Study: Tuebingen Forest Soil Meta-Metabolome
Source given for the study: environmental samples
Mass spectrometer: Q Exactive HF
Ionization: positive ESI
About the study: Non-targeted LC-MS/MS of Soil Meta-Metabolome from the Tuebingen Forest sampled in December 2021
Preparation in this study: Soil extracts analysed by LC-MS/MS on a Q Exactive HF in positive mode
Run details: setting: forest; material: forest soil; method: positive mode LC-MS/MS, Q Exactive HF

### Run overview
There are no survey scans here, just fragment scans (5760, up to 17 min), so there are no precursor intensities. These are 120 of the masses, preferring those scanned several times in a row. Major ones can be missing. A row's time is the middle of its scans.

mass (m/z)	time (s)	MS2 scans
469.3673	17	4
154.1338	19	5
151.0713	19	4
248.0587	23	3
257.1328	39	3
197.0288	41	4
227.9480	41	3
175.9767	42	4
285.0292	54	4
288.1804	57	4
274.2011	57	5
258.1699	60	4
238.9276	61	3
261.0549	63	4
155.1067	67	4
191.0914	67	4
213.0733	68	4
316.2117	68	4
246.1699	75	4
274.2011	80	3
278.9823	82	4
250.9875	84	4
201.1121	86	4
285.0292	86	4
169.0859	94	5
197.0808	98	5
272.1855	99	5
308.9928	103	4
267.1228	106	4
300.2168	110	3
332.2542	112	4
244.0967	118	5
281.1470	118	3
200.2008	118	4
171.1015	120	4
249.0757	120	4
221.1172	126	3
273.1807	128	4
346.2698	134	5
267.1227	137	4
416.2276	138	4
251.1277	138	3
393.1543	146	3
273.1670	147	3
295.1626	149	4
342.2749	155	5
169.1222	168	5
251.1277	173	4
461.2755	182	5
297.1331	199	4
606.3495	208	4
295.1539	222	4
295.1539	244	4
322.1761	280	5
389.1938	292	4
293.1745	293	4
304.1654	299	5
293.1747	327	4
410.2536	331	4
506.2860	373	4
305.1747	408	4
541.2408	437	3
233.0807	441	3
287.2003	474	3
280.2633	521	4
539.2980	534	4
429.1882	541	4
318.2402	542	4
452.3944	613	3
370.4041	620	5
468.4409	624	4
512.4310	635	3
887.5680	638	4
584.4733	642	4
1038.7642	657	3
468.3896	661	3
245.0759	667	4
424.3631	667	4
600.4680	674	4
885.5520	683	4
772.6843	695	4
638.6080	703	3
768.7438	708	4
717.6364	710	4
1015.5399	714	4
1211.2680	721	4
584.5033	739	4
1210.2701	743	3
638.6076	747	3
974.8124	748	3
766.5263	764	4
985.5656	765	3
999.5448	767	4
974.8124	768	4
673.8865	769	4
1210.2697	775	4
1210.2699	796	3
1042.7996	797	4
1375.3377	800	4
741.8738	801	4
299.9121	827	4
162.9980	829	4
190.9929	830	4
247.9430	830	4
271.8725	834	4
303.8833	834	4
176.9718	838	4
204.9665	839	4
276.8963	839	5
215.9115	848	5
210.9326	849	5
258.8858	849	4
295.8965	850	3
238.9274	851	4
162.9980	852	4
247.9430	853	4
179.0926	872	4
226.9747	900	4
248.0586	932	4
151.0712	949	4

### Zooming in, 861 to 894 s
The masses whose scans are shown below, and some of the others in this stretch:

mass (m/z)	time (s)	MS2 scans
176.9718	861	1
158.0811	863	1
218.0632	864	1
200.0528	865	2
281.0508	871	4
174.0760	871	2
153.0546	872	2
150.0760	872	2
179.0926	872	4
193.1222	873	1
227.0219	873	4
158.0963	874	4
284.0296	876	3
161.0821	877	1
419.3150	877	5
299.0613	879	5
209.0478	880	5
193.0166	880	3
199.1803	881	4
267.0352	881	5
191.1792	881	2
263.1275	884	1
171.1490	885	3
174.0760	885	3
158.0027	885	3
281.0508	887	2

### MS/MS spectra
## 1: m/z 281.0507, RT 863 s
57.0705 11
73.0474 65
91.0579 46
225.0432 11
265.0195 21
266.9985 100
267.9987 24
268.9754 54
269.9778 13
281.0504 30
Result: Likely magnesium adduct ion: MgC8H16NO6Cl+. (p = 0.96)

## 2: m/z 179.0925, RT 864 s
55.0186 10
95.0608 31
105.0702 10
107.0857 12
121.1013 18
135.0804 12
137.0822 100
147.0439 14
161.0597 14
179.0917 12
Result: Neutral losses: C2H2O to 137.0822. Ion C8H11N4O+, likely [M+H]+ of C8H10N4O; structure open. A better scan would help confirm this. (p = 0.79)

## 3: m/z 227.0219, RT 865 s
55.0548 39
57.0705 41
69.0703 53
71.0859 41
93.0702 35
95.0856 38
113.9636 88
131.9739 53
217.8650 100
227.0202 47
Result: Fragments with one fitting formula: 71.0859 C5H11+, 69.0703 C5H9+, 57.0705 C4H9+, 55.0548 C4H7+.

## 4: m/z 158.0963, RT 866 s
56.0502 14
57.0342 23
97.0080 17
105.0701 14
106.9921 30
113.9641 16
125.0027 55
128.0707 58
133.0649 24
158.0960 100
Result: Fragments with one fitting formula: 105.0701 C8H9+.

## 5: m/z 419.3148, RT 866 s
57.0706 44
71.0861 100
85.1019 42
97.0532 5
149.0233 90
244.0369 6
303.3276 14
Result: Ion C26H43O4+, likely [M+H]+ of C26H42O4; structure open. (p = 0.97) Likely class: Benzene and substituted derivatives.

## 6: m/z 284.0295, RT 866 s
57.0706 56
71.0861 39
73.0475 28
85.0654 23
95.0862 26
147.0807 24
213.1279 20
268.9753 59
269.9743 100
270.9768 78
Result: Fragments with one fitting formula: 71.0861 C5H11+.

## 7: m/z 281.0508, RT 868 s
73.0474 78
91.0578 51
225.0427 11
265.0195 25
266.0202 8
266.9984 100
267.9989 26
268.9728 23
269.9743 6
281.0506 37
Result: Likely siloxane background ion. (p = 0.95)

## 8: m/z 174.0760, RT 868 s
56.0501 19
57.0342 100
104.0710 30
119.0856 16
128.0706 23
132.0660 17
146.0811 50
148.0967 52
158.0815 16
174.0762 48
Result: Ion formula C7H12NO4+; adduct and structure open. (p = 0.98).
Structure candidates for C7H11NO4 [M+H]+, most likely first: 2-(2-oxobutanoylamino)propanoic acid, CCC(=O)C(=O)NC(C)C(=O)O (19%) | not listed (81%)

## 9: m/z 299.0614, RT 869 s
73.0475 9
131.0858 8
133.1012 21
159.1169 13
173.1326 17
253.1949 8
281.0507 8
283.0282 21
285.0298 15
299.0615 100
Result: Likely metal adduct ion. A better scan would help confirm this. (p = 0.73)

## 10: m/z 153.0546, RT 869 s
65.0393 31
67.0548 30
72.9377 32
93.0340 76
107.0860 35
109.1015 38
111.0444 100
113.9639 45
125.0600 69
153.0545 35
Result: Ion formula C8H9O3+; adduct and structure open. (p = 1.00).
Structure candidates for C8H8O3 [M+H]+, most likely first: 3-Hydroxyphenylacetic acid, O=C(O)Cc1cccc(O)c1 (24%) | Tetrahydrophthalic anhydride, O=C1OC(=O)C2CC=CCC12 (9%) | 7-methylidene-3,9-dioxatricyclo[4.3.0.02,4]nonan-8-one, C=C1C(=O)OC2C1CC1OC12 (4%) | not listed (63%)

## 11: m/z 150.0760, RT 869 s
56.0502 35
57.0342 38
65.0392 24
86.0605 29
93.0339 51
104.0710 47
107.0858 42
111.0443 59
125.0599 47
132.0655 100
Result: Neutral losses: H2O to 132.0655, CH2O2 to 104.0710, CH2O2 + H2O to 86.0605. Ion C5H12NO4+, likely [M+H]+ of C5H11NO4; structure open. Much of the strong signal is not assigned to this ion.

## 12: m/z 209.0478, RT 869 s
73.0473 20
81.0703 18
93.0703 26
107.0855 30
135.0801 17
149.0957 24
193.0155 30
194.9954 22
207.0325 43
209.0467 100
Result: Likely siloxane background ion. A better scan would help confirm this. (p = 0.93)

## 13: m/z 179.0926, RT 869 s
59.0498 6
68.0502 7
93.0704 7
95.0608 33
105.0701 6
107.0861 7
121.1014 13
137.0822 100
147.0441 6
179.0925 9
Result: Neutral losses: C2H2O to 137.0822. Ion C8H11N4O+, likely [M+H]+ of C8H10N4O; structure open. (p = 0.79)

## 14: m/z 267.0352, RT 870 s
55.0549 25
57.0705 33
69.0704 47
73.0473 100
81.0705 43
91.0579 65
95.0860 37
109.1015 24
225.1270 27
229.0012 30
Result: No confident match or formula.

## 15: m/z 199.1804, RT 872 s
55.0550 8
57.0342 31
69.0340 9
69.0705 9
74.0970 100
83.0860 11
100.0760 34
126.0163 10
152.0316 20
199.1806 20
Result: Ion C11H23N2O+, likely [M+H]+ of C11H22N2O; structure open. (p = 0.96). Likely class: Organic carbonic acids and derivatives.
Structure candidates for C11H22N2O [M+H]+, most likely first: 3-cyclohexyl-1,1-diethylurea, CCN(CC)C(=O)NC1CCCCC1 (29%) | not listed (71%)

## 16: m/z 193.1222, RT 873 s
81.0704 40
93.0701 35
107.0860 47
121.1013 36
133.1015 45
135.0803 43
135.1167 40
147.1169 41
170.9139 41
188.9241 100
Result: Neutral losses: CH2O2 to 147.1169. Ion C12H17O2+, likely [M+H]+ of C12H16O2; structure open. (p = 0.71)

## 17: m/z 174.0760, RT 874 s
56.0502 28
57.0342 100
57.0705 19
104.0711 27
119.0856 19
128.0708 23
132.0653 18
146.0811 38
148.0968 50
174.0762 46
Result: Ion formula C7H12NO4+; adduct and structure open. (p = 0.98).
Structure candidates for C7H11NO4 [M+H]+, most likely first: 2-(2-oxobutanoylamino)propanoic acid, CCC(=O)C(=O)NC(C)C(=O)O (19%) | not listed (81%)

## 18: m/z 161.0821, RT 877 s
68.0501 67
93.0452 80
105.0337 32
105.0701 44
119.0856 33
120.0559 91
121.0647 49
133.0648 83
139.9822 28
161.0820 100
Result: Ion formula C8H9N4+; adduct and structure open.

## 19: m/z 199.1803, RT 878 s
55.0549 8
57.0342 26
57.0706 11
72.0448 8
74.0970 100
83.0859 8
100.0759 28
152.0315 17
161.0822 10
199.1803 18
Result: Ion C11H23N2O+, likely [M+H]+ of C11H22N2O; structure open. (p = 0.95). Likely class: Organic carbonic acids and derivatives.
Structure candidates for C11H22N2O [M+H]+, most likely first: 3-cyclohexyl-1,1-diethylurea, CCN(CC)C(=O)NC1CCCCC1 (29%) | not listed (71%)

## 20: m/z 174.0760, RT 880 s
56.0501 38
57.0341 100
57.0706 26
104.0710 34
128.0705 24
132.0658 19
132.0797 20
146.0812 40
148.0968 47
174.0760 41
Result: Ion formula C7H12NO4+; adduct and structure open. (p = 0.98).
Structure candidates for C7H11NO4 [M+H]+, most likely first: 2-(2-oxobutanoylamino)propanoic acid, CCC(=O)C(=O)NC(C)C(=O)O (19%) | not listed (81%)

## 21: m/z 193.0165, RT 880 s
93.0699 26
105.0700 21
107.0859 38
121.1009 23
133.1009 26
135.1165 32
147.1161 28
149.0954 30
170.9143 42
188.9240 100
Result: Unknown.

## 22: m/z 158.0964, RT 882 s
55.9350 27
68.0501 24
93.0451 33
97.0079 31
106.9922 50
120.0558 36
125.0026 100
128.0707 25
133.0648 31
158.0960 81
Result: Fragments with one fitting formula: 68.0501 C4H6N+.

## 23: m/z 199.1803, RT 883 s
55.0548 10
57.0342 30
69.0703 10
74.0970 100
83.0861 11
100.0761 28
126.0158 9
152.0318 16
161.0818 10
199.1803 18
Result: Ion C11H23N2O+, likely [M+H]+ of C11H22N2O; structure open. (p = 0.95). Likely class: Organic carbonic acids and derivatives.
Structure candidates for C11H22N2O [M+H]+, most likely first: 3-cyclohexyl-1,1-diethylurea, CCN(CC)C(=O)NC1CCCCC1 (29%) | not listed (71%)

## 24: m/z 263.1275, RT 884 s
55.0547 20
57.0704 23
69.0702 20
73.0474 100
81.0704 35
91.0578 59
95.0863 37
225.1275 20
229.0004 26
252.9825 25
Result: Ion formula probably C15H19O4+. (p = 0.72)

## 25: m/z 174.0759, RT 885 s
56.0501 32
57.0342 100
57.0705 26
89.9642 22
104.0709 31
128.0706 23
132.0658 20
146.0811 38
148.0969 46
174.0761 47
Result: Ion formula C7H12NO4+; adduct and structure open. (p = 0.98).
Structure candidates for C7H11NO4 [M+H]+, most likely first: 2-(2-oxobutanoylamino)propanoic acid, CCC(=O)C(=O)NC(C)C(=O)O (19%) | not listed (81%)

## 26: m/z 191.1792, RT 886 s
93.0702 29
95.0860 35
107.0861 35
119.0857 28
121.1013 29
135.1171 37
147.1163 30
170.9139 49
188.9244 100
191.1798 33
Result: Neutral losses: C4H8 to 135.1171. Ion formula C14H23+; adduct and structure open.

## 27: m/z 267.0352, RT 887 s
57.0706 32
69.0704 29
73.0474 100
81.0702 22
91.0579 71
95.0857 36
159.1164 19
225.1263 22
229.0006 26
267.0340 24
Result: Not annotated.

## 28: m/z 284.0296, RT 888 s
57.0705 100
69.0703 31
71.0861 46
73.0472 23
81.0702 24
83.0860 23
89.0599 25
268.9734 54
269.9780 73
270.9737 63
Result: Fragments with one fitting formula: 83.0860 C6H11+, 81.0702 C6H9+, 71.0861 C5H11+, 69.0703 C5H9+, 57.0705 C4H9+.

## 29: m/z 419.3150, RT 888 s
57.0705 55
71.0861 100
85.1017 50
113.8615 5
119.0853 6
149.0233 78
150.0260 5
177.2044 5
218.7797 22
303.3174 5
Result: Ion C26H43O4+, likely [M+H]+ of C26H42O4; structure open. (p = 0.97) Likely class: Benzene and substituted derivatives.

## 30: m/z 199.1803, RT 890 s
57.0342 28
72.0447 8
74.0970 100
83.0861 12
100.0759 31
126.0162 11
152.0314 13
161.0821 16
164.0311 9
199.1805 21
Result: Ion C11H23N2O+, likely [M+H]+ of C11H22N2O; structure open. (p = 0.95). Likely class: Organic carbonic acids and derivatives.
Structure candidates for C11H22N2O [M+H]+, most likely first: 3-cyclohexyl-1,1-diethylurea, CCN(CC)C(=O)NC1CCCCC1 (29%) | not listed (71%)

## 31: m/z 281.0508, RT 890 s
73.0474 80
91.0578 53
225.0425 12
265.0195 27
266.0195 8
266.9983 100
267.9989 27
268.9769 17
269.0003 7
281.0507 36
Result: Likely siloxane background ion. (p = 0.95)

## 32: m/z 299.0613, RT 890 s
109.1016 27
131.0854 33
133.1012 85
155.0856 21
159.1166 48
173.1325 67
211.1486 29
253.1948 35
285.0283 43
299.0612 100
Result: Unassigned.

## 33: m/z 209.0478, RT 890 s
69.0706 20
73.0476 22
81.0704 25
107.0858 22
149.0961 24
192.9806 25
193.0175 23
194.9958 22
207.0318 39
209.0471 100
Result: Likely siloxane background ion. A better scan would help confirm this. (p = 0.93)

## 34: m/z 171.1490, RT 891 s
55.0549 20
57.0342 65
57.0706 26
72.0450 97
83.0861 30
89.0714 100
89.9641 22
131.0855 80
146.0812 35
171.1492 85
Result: Ion C9H19N2O+, likely [M+H]+ of C9H18N2O; structure open. (p = 0.73)

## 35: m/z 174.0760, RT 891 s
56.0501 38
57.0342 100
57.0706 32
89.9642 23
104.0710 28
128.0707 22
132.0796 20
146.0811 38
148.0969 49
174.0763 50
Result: Ion formula C7H12NO4+; adduct and structure open. (p = 0.98).
Structure candidates for C7H11NO4 [M+H]+, most likely first: 2-(2-oxobutanoylamino)propanoic acid, CCC(=O)C(=O)NC(C)C(=O)O (19%) | not listed (81%)

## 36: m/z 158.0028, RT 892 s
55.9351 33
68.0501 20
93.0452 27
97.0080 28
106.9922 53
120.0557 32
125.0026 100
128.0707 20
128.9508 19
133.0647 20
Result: Unassigned.

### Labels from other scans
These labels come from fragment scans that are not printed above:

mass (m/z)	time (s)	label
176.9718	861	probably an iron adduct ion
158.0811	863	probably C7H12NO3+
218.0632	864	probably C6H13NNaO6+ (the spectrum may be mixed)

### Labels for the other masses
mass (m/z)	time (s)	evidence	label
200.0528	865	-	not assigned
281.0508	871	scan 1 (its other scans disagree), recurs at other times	probably a magnesium adduct ion (perhaps background, or a peak's tail)
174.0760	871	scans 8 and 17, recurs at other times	C7H12NO4+ (perhaps background, or a peak's tail)
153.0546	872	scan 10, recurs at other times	C8H9O3+ (perhaps background, or a peak's tail)
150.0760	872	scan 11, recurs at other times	probably C5H11NO4 [M+H]+ (the spectrum may be mixed) (perhaps background, or a peak's tail)
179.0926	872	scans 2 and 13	probably C8H10N4O [M+H]+
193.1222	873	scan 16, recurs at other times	probably C12H16O2 [M+H]+ (perhaps background, or a peak's tail)
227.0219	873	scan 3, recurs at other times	not assigned (perhaps background, or a peak's tail)
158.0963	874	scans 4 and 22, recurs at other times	not assigned (perhaps background, or a peak's tail)
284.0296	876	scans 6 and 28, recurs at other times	not assigned (perhaps background, or a peak's tail)
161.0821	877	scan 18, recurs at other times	probably C8H9N4+ (perhaps background, or a peak's tail)
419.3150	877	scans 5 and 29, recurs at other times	probably C26H42O4 [M+H]+ (perhaps background, or a peak's tail)
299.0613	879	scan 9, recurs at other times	probably a metal adduct ion (perhaps background, or a peak's tail)
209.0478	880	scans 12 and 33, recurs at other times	probably a siloxane background ion (perhaps background, or a peak's tail)
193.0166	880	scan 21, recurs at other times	not assigned (perhaps background, or a peak's tail)
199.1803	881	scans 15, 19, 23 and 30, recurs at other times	probably C11H22N2O [M+H]+ (perhaps background, or a peak's tail)
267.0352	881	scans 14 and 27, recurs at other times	not assigned (perhaps background, or a peak's tail)
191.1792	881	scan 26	probably C14H23+
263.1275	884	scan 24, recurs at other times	tentatively C15H19O4+ (perhaps background, or a peak's tail)
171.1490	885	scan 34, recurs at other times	probably C9H18N2O [M+H]+ (perhaps background, or a peak's tail)
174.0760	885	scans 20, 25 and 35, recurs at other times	C7H12NO4+ (perhaps background, or a peak's tail)
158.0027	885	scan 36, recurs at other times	not assigned (perhaps background, or a peak's tail)
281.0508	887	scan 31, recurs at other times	probably a siloxane background ion (perhaps background, or a peak's tail)